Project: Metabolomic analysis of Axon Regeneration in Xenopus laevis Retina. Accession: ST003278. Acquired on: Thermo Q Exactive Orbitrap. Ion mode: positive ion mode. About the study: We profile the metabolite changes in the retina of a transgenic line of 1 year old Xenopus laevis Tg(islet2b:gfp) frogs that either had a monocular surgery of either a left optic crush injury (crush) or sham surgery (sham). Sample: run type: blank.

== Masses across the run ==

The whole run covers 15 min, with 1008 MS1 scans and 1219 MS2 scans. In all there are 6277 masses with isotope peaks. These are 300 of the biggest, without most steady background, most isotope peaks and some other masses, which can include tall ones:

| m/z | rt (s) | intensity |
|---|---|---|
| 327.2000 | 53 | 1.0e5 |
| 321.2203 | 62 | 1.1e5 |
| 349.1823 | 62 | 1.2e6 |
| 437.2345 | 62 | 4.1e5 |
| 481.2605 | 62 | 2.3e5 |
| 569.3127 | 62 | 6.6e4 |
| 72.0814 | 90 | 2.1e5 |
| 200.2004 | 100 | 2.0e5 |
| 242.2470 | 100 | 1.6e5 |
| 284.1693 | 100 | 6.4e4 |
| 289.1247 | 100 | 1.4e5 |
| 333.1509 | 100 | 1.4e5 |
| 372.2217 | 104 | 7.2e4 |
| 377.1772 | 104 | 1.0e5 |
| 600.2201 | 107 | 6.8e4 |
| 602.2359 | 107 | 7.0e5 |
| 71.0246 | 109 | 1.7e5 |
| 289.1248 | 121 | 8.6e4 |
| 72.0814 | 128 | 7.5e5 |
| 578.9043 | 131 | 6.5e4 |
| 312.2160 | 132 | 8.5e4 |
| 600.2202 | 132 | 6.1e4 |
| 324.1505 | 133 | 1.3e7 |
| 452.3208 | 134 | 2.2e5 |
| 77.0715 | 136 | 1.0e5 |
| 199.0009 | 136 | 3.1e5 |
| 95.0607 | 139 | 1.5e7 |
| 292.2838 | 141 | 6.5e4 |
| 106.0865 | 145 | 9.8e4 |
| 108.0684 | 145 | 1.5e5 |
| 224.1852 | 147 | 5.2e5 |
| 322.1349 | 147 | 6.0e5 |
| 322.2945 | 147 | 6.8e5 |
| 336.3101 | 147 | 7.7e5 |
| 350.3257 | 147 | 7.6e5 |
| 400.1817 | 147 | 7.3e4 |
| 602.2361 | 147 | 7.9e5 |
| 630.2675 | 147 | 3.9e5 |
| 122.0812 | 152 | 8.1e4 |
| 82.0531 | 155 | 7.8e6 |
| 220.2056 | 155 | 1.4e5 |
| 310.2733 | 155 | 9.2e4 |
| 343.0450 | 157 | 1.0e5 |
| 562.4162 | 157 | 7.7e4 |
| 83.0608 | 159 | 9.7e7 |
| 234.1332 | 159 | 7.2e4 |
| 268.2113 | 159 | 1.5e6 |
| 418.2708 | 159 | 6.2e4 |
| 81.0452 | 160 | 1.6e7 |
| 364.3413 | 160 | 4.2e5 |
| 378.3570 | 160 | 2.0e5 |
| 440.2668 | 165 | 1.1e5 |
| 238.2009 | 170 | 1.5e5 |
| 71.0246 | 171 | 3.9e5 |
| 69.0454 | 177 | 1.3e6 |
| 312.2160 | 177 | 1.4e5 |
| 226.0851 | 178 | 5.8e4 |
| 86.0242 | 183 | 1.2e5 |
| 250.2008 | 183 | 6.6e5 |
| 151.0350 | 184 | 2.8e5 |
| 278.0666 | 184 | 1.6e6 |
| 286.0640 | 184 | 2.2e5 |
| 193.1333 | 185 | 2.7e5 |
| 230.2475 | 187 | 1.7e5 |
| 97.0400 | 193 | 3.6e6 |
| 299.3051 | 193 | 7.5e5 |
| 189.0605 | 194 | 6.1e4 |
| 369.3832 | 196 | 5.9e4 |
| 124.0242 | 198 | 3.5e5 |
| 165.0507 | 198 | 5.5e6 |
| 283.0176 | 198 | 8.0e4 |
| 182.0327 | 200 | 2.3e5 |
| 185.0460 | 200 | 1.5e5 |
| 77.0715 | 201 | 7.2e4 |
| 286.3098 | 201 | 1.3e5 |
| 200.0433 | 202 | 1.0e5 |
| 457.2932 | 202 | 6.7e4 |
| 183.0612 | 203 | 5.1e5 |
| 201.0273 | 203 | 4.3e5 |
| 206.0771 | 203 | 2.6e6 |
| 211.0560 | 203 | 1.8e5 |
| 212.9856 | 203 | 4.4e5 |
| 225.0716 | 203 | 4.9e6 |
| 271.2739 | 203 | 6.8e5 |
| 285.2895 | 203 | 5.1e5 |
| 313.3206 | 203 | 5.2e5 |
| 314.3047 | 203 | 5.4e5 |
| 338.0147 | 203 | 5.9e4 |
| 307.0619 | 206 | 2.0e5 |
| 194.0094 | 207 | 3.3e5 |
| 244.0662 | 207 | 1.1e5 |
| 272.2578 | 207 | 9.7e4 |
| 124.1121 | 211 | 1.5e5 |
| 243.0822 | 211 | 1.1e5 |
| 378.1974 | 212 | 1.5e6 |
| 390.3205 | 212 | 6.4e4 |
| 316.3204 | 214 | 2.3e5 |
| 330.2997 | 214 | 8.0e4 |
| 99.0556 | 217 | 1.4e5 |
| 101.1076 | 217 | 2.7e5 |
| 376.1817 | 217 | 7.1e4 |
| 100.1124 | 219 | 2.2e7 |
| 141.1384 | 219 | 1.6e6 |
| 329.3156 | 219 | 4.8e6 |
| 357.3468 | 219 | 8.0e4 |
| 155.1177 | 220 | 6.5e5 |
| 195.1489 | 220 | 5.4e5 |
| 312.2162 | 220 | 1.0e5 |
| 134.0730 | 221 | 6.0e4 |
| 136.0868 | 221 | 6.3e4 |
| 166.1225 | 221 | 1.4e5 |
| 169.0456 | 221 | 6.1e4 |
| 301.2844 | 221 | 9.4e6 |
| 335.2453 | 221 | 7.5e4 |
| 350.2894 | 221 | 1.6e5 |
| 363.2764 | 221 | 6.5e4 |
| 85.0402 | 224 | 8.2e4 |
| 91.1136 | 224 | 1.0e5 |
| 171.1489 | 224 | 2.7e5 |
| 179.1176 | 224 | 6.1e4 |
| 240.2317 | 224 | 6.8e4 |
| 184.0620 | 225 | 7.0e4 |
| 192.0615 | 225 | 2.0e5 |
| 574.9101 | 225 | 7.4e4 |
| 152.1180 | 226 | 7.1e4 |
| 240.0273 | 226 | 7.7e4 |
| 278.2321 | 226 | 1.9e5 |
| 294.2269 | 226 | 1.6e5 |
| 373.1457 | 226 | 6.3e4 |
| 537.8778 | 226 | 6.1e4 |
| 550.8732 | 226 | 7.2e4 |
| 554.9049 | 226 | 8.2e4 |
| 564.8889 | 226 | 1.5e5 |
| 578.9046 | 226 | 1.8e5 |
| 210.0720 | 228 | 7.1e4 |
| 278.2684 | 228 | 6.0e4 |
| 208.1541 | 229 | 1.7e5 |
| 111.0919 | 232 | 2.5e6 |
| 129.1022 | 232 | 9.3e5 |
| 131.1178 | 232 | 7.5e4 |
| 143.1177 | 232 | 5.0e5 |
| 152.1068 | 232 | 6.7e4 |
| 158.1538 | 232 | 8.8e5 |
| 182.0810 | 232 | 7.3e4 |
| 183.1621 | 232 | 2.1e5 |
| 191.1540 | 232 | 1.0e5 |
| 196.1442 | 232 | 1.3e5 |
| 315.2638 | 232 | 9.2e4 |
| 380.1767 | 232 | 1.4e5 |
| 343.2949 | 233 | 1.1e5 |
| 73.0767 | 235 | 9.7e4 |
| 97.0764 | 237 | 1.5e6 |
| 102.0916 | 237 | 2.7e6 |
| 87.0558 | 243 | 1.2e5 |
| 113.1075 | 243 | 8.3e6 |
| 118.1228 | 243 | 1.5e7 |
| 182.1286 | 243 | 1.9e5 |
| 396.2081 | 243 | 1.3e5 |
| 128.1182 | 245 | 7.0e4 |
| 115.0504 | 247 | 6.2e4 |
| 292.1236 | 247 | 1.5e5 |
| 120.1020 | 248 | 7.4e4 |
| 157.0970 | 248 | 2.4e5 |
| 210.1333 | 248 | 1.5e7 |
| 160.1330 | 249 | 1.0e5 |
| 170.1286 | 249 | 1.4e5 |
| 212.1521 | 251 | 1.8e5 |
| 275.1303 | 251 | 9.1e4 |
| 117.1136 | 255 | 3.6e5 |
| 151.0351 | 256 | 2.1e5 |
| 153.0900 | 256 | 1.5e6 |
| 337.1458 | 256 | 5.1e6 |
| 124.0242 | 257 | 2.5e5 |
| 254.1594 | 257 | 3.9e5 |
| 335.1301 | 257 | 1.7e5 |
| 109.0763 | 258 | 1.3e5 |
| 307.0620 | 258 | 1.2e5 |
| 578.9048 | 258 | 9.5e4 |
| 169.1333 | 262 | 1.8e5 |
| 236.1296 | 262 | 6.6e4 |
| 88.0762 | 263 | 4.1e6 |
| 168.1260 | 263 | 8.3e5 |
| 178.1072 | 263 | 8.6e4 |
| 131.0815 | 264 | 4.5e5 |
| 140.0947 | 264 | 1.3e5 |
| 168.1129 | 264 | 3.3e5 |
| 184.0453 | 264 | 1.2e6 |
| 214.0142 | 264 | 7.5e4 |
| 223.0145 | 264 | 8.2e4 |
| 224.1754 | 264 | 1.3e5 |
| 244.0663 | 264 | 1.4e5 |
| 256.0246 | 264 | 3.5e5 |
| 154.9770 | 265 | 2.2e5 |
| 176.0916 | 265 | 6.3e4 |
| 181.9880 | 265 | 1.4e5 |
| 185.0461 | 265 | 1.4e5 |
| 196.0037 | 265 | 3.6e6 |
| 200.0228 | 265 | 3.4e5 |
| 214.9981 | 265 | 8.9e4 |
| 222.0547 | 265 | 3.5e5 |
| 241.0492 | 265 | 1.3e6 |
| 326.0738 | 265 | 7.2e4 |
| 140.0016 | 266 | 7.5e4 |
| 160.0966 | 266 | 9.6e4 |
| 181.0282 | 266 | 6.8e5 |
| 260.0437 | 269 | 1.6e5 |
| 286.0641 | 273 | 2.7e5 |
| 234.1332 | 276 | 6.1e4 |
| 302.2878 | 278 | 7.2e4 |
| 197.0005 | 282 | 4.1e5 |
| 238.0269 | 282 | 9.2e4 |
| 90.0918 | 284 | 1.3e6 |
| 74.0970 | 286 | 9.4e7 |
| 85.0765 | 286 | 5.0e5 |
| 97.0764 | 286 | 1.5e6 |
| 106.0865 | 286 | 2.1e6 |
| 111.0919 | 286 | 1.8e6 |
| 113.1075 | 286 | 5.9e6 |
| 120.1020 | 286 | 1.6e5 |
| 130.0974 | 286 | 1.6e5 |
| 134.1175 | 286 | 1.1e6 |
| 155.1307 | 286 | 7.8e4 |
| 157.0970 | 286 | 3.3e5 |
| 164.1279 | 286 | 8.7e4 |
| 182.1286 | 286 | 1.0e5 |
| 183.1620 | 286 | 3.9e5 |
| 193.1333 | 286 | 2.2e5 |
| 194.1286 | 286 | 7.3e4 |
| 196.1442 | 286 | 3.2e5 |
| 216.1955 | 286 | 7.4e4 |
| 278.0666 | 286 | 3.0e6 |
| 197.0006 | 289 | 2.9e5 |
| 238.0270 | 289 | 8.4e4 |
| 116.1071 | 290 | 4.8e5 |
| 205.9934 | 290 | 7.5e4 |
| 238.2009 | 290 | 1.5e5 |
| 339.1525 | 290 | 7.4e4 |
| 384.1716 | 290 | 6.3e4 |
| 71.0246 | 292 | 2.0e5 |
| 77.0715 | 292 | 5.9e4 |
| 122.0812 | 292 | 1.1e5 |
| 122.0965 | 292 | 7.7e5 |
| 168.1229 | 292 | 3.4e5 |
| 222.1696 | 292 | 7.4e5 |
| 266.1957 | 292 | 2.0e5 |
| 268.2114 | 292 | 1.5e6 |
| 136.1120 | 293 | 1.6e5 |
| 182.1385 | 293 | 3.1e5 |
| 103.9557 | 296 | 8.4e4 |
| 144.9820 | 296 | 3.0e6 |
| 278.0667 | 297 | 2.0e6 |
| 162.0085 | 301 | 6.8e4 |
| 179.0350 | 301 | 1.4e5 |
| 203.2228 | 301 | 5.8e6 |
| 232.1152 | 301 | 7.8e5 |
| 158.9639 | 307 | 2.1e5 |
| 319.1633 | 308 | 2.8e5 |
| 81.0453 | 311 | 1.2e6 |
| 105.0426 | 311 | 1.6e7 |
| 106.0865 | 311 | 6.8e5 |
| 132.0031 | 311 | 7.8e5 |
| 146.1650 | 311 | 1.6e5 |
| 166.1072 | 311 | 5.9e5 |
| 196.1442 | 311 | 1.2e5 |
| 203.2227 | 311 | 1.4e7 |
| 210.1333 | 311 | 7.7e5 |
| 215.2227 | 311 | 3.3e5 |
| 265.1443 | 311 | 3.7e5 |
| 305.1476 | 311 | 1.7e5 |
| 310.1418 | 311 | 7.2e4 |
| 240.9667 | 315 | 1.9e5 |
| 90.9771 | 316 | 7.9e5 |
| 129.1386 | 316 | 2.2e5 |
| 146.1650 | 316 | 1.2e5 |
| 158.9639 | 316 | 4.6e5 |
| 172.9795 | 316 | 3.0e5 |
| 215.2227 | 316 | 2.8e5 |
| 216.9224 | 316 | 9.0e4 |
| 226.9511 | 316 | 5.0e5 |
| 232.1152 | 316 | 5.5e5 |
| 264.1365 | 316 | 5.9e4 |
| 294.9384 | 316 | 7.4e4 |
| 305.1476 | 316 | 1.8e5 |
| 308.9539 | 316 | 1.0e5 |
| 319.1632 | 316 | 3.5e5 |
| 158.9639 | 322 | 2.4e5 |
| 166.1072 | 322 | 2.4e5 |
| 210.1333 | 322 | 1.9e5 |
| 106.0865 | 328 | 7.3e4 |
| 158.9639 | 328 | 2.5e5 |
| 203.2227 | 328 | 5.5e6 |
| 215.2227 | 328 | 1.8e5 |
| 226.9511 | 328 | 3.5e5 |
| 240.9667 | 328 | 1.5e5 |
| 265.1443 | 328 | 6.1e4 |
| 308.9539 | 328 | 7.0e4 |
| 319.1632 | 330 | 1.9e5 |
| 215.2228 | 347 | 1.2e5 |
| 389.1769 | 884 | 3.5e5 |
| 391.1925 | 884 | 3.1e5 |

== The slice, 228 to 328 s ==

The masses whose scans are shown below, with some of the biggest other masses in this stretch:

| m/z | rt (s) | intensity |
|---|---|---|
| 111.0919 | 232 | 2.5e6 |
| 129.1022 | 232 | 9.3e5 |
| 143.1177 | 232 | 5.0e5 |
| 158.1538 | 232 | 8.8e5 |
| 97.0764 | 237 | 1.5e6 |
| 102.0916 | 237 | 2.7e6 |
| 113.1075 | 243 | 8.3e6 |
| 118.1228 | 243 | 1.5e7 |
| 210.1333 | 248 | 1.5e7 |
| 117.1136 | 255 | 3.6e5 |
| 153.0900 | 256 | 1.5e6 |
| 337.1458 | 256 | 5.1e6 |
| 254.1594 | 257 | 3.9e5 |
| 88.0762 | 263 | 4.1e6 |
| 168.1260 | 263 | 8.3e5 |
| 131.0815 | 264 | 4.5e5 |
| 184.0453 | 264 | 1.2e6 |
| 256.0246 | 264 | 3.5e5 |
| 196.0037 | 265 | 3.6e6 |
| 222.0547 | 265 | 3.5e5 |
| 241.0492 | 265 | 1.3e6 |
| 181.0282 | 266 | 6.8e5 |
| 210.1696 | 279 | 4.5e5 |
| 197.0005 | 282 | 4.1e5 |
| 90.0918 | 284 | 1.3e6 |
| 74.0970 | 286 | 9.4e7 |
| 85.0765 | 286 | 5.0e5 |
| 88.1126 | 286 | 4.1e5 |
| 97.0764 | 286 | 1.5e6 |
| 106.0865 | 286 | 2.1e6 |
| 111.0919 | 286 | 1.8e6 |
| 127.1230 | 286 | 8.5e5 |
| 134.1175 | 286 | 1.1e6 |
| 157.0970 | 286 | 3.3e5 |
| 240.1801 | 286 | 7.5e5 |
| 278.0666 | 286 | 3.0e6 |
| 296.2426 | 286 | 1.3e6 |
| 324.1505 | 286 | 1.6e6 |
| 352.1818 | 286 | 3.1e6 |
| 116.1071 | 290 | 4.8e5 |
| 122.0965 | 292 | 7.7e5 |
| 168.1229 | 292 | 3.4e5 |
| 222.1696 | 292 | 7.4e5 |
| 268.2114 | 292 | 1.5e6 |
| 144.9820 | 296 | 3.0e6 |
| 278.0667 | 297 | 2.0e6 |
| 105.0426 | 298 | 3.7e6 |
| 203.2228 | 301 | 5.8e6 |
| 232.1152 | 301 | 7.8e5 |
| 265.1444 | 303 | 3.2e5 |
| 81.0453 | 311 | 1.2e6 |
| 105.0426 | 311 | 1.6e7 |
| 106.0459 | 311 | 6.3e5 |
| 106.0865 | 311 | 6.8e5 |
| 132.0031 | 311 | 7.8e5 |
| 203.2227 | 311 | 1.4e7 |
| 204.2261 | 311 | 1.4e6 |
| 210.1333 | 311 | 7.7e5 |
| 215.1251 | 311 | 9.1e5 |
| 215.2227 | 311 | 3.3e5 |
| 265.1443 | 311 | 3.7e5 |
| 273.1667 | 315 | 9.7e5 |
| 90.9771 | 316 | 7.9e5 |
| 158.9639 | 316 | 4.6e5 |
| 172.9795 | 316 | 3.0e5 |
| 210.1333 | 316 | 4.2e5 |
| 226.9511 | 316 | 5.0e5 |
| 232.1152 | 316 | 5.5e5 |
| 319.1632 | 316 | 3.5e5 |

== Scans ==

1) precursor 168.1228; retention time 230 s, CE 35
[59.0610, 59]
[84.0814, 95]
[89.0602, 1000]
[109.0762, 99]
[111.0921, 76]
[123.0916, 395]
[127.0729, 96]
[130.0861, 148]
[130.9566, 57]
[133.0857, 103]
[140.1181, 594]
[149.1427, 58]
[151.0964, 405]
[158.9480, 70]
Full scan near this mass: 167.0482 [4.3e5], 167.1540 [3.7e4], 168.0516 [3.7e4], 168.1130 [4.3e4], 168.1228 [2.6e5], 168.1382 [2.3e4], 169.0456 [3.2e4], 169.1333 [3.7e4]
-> [M+NH4]+ of C6H14O4, probably Triethylene glycol, OCCOCCOCCO. Likely class: Organooxygen compounds.
Peak formulas, by exact mass: 151.0964: C6H15O4+ (NH3 lost); 133.0857: C6H13O3+ (H2O + NH3 lost); 89.0602: C4H9O2+ (*CCOCCO)
Candidates for C6H14O4 [M+NH4]+, with the chance of each: Triethylene glycol, OCCOCCOCCO: 0.70; none of these: 0.30

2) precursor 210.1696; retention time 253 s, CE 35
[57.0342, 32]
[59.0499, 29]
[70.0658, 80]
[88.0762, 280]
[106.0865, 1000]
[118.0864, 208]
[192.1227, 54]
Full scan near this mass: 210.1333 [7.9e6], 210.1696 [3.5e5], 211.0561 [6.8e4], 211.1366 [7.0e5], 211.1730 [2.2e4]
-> Best ion formula, uncertain: C9H24NO4+. Likely class: Organooxygen compounds. The spectrum may be mixed.

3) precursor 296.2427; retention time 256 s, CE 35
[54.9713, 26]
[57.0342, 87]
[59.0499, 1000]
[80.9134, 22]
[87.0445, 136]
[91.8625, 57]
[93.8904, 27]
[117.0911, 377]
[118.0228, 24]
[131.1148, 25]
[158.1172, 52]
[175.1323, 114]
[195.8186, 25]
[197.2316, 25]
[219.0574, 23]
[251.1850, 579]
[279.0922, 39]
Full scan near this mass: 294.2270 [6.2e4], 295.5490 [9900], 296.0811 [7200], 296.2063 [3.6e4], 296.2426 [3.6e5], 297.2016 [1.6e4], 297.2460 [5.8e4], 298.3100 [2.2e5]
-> Best ion formula, uncertain: C14H34NO5+.
Peak formulas, by exact mass: 251.1850: C12H27O5+ (C2H7N lost); 158.1172: C8H16NO2+; 117.0911: C6H13O2+; 87.0445: C4H7O2+; 59.0499: C3H7O+; 57.0342: C3H5O+
Candidates for C14H30O5 [M+NH4]+, with the chance of each: CCOCC(C)OCC(C)OCC(C)OCC(C)O: 0.27; 2-[2-[2-(2-ethoxypropoxy)propoxy]propoxy]propan-1-ol, CCOC(C)COC(C)COC(C)COC(C)CO: 0.08; CCOCCCOCCCOCCCOCCCO (in silico): 0.03; none of these: 0.62

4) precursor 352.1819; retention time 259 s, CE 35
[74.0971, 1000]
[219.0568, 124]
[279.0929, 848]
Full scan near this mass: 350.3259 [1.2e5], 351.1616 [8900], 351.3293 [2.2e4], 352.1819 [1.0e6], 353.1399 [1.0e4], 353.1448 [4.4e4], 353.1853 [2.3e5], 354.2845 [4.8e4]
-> By mass alone: 74.0971 C4H12N+. Formula candidates: C21H23FN3O+, score 0.48. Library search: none.

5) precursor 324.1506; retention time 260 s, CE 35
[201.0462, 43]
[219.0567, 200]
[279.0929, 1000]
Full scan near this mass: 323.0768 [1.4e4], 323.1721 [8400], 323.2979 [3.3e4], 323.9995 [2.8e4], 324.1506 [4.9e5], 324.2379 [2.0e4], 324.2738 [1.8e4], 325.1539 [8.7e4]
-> Best ion formula, uncertain: C20H23NOP+.
Peak formulas, by exact mass: 279.0929: C18H16OP+ (C2H7N lost); 201.0462: C12H10OP+

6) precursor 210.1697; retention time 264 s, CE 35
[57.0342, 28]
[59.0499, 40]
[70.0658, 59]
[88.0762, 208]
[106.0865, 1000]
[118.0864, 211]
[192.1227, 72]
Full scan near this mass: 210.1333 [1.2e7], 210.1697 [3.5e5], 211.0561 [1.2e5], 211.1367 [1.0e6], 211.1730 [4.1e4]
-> Best ion formula, uncertain: C9H24NO4+. Likely class: Organooxygen compounds. The spectrum may be mixed.
Peak formulas, by exact mass: 59.0499: C3H7O+

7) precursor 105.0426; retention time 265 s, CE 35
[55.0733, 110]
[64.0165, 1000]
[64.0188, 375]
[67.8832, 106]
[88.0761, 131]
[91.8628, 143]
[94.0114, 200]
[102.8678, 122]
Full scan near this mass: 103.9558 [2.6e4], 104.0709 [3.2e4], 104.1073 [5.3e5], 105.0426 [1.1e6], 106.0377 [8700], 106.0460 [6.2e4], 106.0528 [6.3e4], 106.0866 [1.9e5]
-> Formula: undetermined. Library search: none.

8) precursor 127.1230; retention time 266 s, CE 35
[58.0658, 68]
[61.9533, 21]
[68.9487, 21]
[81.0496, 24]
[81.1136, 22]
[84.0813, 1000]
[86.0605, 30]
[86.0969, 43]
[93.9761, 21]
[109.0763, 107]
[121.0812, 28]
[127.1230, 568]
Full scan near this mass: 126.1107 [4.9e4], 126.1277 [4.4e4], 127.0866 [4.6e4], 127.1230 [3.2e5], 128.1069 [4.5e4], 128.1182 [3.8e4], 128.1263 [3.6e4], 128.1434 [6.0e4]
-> Ion formula C7H15N2+; adduct and structure open. This scan alone may not settle the call.
Peak formulas, by exact mass: 127.1230: precursor; 86.0969: C5H12N+ (C2H3N lost); 84.0813: C5H10N+ (C2H5N lost); 58.0658: C3H8N+ (C4H7N lost)

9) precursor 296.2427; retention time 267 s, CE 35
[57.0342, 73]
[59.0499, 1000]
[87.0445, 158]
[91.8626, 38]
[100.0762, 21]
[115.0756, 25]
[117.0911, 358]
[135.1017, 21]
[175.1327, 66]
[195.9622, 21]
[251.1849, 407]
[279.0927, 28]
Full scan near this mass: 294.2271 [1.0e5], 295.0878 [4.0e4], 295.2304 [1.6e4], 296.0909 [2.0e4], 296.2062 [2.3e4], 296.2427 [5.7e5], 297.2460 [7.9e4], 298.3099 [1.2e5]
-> Best ion formula, uncertain: C14H34NO5+.
Peak formulas, by exact mass: 251.1849: C12H27O5+ (C2H7N lost); 117.0911: C6H13O2+; 87.0445: C4H7O2+; 59.0499: C3H7O+; 57.0342: C3H5O+
Candidates for C14H30O5 [M+NH4]+, with the chance of each: CCOCC(C)OCC(C)OCC(C)OCC(C)O: 0.27; 2-[2-[2-(2-ethoxypropoxy)propoxy]propoxy]propan-1-ol, CCOC(C)COC(C)COC(C)COC(C)CO: 0.08; CCOCCCOCCCOCCCOCCCO (in silico): 0.03; none of these: 0.62

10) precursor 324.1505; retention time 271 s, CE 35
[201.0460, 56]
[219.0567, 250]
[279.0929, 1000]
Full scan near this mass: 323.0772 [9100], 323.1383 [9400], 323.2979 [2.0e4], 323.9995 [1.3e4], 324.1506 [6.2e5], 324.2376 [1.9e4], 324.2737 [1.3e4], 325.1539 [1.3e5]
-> Best ion formula, uncertain: C20H23NOP+.
Peak formulas, by exact mass: 279.0929: C18H16OP+ (C2H7N lost); 201.0460: C12H10OP+

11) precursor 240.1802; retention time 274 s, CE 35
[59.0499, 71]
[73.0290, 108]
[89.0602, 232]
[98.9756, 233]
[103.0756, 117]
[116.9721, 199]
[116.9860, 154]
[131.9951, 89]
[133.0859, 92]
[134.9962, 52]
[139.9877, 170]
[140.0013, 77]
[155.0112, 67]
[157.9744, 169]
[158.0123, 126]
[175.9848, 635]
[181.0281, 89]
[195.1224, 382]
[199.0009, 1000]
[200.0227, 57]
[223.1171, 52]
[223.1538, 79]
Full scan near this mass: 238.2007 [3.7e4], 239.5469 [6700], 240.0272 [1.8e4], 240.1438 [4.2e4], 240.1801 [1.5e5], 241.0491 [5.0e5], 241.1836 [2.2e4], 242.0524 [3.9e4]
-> Likely formula C10H22O5 ([M+NH4]+, ion C10H26NO5+). Some main peaks are unassigned, so the spectrum may be mixed.

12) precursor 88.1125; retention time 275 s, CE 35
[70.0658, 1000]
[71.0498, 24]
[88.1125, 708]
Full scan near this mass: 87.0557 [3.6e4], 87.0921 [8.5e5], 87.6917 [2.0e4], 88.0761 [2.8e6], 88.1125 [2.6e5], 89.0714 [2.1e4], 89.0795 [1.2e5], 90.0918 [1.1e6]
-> Best ion formula, uncertain: C5H14N+. The spectrum may be mixed.

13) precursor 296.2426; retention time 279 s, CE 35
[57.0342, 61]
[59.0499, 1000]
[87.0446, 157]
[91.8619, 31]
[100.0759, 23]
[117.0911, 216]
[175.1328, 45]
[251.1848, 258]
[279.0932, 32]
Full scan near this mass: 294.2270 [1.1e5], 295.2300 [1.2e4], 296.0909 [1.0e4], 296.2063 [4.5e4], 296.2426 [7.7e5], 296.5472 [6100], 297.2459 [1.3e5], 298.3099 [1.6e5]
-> Best ion formula, uncertain: C14H34NO5+.
Peak formulas, by exact mass: 251.1848: C12H27O5+ (C2H7N lost); 117.0911: C6H13O2+; 87.0446: C4H7O2+; 59.0499: C3H7O+; 57.0342: C3H5O+
Candidates for C14H30O5 [M+NH4]+, with the chance of each: CCOCC(C)OCC(C)OCC(C)OCC(C)O: 0.27; 2-[2-[2-(2-ethoxypropoxy)propoxy]propoxy]propan-1-ol, CCOC(C)COC(C)COC(C)COC(C)CO: 0.08; CCOCCCOCCCOCCCOCCCO (in silico): 0.03; none of these: 0.62

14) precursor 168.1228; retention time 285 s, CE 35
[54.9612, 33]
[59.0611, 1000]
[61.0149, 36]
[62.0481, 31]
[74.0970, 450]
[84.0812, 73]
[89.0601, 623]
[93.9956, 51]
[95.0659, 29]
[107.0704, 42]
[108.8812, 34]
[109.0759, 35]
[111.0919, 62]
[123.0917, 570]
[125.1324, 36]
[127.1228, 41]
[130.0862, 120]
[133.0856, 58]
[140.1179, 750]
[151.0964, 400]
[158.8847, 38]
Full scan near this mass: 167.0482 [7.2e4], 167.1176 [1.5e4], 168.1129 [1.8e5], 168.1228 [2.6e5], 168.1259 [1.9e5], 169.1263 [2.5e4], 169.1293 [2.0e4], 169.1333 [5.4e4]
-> Ion formula C6H18NO4+; adduct and structure open. Some main peaks are unassigned, so the spectrum may be mixed. The spectrum may be mixed.

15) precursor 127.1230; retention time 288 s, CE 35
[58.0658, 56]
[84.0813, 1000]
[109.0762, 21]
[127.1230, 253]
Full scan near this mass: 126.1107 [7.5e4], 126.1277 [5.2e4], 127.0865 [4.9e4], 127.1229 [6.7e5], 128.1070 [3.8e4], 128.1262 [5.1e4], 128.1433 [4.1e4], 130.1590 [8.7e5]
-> Likely formula C7H14N2 ([M+H]+, ion C7H15N2+).
Peak formulas, by exact mass: 127.1230: precursor; 84.0813: C5H10N+ (C2H5N lost); 58.0658: C3H8N+ (C4H7N lost)

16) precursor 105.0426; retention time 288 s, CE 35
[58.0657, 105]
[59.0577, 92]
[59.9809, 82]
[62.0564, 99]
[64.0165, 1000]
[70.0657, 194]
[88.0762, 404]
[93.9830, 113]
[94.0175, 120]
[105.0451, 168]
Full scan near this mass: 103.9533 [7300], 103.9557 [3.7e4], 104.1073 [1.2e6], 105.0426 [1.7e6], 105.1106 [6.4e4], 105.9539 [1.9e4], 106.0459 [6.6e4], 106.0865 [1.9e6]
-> Formula: undetermined. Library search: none.

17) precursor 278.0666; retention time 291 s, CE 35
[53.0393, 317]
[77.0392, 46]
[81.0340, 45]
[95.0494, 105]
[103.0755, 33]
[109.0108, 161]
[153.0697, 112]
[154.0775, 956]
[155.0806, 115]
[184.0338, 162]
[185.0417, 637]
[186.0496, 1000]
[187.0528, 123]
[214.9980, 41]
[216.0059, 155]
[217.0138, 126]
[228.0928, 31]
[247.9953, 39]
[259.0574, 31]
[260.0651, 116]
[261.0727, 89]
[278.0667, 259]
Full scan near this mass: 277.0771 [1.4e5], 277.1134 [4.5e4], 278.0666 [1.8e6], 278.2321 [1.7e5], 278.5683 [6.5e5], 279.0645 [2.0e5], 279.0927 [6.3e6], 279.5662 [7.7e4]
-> Likely multiply charged ion. Another ion of the same compound would help confirm this.

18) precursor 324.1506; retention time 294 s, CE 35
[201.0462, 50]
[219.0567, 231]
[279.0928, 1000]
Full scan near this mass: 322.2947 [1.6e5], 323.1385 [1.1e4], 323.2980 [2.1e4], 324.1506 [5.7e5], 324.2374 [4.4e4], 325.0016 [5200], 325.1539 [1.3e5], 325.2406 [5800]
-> Best ion formula, uncertain: C20H23NOP+.
Peak formulas, by exact mass: 279.0928: C18H16OP+ (C2H7N lost); 201.0462: C12H10OP+

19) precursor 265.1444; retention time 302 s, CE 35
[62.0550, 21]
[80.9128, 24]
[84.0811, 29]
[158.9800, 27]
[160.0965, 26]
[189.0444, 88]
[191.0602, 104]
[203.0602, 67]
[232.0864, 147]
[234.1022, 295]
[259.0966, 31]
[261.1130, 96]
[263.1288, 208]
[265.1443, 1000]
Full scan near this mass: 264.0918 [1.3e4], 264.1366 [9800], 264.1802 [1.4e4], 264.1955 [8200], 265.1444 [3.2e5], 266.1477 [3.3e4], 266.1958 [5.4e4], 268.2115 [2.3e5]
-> Reads as calcium adduct ion (CaC12H26O2Na+).

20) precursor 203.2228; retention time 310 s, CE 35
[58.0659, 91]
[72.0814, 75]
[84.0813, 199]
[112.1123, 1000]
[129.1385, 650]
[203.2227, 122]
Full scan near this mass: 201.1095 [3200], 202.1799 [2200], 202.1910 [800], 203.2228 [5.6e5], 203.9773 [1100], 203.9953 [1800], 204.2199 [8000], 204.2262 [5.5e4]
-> Ion formula C10H27N4+; adduct and structure open. Some main peaks are unassigned, so the spectrum may be mixed.

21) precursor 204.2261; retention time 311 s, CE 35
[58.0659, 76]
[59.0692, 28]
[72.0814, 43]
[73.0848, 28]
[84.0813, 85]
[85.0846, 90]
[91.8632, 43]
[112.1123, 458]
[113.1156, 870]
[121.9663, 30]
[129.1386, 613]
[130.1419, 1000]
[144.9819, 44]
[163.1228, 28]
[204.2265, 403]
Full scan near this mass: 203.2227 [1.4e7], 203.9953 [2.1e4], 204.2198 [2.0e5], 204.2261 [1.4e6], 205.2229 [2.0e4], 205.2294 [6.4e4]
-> Ion formula C10H27N4+; adduct and structure open. What was isolated is the M+1 isotope of that ion.

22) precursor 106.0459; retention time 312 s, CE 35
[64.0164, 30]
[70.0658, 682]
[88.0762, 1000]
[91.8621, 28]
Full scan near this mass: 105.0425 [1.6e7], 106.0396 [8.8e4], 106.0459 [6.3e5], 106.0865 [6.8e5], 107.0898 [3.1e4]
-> Formula: undetermined. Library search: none. The spectrum may be mixed.

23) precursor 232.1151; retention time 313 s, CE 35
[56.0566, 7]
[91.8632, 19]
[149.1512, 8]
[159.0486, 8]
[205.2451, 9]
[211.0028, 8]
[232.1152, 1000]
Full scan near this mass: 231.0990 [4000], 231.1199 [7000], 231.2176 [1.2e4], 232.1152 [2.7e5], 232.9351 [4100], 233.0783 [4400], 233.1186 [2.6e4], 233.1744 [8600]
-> Ion formula C8H19NNaO5+; adduct and structure open. Another ion of the same compound would help confirm this.

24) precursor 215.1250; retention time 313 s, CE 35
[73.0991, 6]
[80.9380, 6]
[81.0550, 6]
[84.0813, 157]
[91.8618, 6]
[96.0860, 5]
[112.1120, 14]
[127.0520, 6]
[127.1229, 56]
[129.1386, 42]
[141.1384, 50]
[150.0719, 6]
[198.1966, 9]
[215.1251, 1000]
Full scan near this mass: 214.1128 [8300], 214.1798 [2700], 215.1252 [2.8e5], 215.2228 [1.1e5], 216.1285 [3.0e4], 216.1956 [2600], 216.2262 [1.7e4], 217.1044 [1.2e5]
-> By mass alone: 141.1384 C8H17N2+, 112.1120 C7H14N+. Formula: undetermined. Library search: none.

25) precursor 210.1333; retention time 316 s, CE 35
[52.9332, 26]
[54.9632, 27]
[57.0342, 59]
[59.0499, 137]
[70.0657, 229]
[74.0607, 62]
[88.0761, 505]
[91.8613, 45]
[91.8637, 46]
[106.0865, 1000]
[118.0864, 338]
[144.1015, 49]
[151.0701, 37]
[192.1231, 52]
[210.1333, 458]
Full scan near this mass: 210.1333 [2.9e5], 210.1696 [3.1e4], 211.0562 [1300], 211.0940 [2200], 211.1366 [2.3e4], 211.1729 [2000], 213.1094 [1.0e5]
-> [M+H]+ of C8H19NO5, probably bis-tris, OCCN(CCO)C(CO)(CO)CO. Likely class: Organonitrogen compounds.
Peak formulas, by exact mass: 210.1333: precursor; 192.1231: C8H18NO4+ (H2O lost); 144.1015: C7H14NO2+; 118.0864: C5H12NO2+ (C3H8O3 lost); 106.0865: C4H12NO2+ (*N(CCO)CCO); 88.0761: C4H10NO+; 74.0607: C3H8NO+; 70.0657: C4H8N+; 59.0499: C3H7O+; 57.0342: C3H5O+
Candidates for C8H19NO5 [M+H]+, with the chance of each: bis-tris, OCCN(CCO)C(CO)(CO)CO: 0.86; none of these: 0.14

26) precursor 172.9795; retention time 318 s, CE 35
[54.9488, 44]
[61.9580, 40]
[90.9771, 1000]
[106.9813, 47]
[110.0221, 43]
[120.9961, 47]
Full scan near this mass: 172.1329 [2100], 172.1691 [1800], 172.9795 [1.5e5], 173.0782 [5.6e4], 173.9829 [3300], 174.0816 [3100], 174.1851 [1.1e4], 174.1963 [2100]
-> Likely inorganic or metal-containing ion.

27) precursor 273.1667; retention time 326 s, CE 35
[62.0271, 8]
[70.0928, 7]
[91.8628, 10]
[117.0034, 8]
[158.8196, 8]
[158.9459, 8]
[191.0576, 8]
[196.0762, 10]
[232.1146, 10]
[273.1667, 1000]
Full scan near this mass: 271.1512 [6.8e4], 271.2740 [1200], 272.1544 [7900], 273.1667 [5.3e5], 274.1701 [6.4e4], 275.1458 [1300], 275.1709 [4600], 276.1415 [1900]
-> Ion formula C12H26NaO5+; adduct and structure open. Another ion of the same compound would help confirm this.

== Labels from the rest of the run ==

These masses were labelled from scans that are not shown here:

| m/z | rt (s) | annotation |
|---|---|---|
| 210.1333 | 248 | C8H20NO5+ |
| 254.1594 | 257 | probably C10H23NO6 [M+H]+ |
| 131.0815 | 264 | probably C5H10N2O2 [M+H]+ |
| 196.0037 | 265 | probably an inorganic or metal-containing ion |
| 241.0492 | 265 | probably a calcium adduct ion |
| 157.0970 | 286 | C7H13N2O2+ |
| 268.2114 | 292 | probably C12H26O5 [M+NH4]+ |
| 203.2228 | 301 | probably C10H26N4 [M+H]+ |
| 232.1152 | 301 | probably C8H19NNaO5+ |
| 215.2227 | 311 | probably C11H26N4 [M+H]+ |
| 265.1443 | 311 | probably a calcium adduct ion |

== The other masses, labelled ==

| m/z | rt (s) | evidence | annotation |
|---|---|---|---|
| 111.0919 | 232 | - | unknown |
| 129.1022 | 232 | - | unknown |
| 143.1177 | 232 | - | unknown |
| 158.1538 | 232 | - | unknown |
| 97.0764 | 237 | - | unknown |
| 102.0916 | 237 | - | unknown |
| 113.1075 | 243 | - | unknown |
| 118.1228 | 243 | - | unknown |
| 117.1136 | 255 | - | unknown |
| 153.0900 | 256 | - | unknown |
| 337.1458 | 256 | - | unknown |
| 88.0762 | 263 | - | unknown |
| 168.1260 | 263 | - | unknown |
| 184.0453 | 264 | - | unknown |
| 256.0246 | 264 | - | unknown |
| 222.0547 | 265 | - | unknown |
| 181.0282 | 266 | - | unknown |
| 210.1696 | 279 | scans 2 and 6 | tentatively C9H24NO4+ (the spectrum may be mixed) |
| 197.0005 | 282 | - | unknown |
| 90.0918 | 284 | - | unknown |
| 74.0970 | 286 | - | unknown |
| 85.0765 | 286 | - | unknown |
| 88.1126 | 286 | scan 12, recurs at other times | tentatively C5H14N+ (the spectrum may be mixed) (perhaps background, or a peak's tail) |
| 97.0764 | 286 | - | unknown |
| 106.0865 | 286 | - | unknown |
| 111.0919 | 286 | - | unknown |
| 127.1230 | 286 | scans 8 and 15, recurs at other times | probably C7H14N2 [M+H]+ (perhaps background, or a peak's tail) |
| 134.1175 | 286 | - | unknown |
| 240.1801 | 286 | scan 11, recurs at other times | probably C10H22O5 [M+NH4]+ (the spectrum may be mixed) (perhaps background, or a peak's tail) |
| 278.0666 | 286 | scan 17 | probably a multiply charged ion |
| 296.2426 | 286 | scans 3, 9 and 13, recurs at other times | tentatively C14H34NO5+ (perhaps background, or a peak's tail) |
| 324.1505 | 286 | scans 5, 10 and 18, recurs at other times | tentatively C20H23NOP+ (perhaps background, or a peak's tail) |
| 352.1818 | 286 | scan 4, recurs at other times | unknown (perhaps background, or a peak's tail) |
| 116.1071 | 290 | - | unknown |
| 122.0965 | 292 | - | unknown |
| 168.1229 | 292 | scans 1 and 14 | likely Triethylene glycol, C6H14O4 [M+NH4]+, usually a lab contaminant |
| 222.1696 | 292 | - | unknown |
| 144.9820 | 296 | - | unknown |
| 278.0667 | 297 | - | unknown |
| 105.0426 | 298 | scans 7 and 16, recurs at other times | unknown (perhaps background, or a peak's tail) |
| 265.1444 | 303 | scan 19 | probably a calcium adduct ion |
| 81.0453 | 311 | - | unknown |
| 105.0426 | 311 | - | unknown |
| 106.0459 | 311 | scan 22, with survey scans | probably an isotope peak of 105.0426 |
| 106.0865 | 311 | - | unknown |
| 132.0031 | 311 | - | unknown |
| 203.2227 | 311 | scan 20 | probably C10H27N4+ (the spectrum may be mixed) |
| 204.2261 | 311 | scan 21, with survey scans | probably an isotope peak of 203.2227 |
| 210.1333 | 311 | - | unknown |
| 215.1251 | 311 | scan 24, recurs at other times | unknown (perhaps background, or a peak's tail) |
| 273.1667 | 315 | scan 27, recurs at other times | probably C12H26NaO5+ (perhaps background, or a peak's tail) |
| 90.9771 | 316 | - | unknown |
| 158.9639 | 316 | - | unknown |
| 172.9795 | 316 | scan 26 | probably an inorganic or metal-containing ion |
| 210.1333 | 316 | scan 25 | likely bis-tris, C8H19NO5 [M+H]+, usually a lab contaminant |
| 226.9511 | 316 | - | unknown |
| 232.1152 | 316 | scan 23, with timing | probably [M+Na]+ of the molecule that gives 210.1333 (likely bis-tris), usually a lab contaminant |
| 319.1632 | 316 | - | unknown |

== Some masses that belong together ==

- At 316 s, 2 masses probably come from one molecule, likely bis-tris (C8H19NO5), usually a lab contaminant: 210.1333 [M+H]+ and 232.1152 [M+Na]+.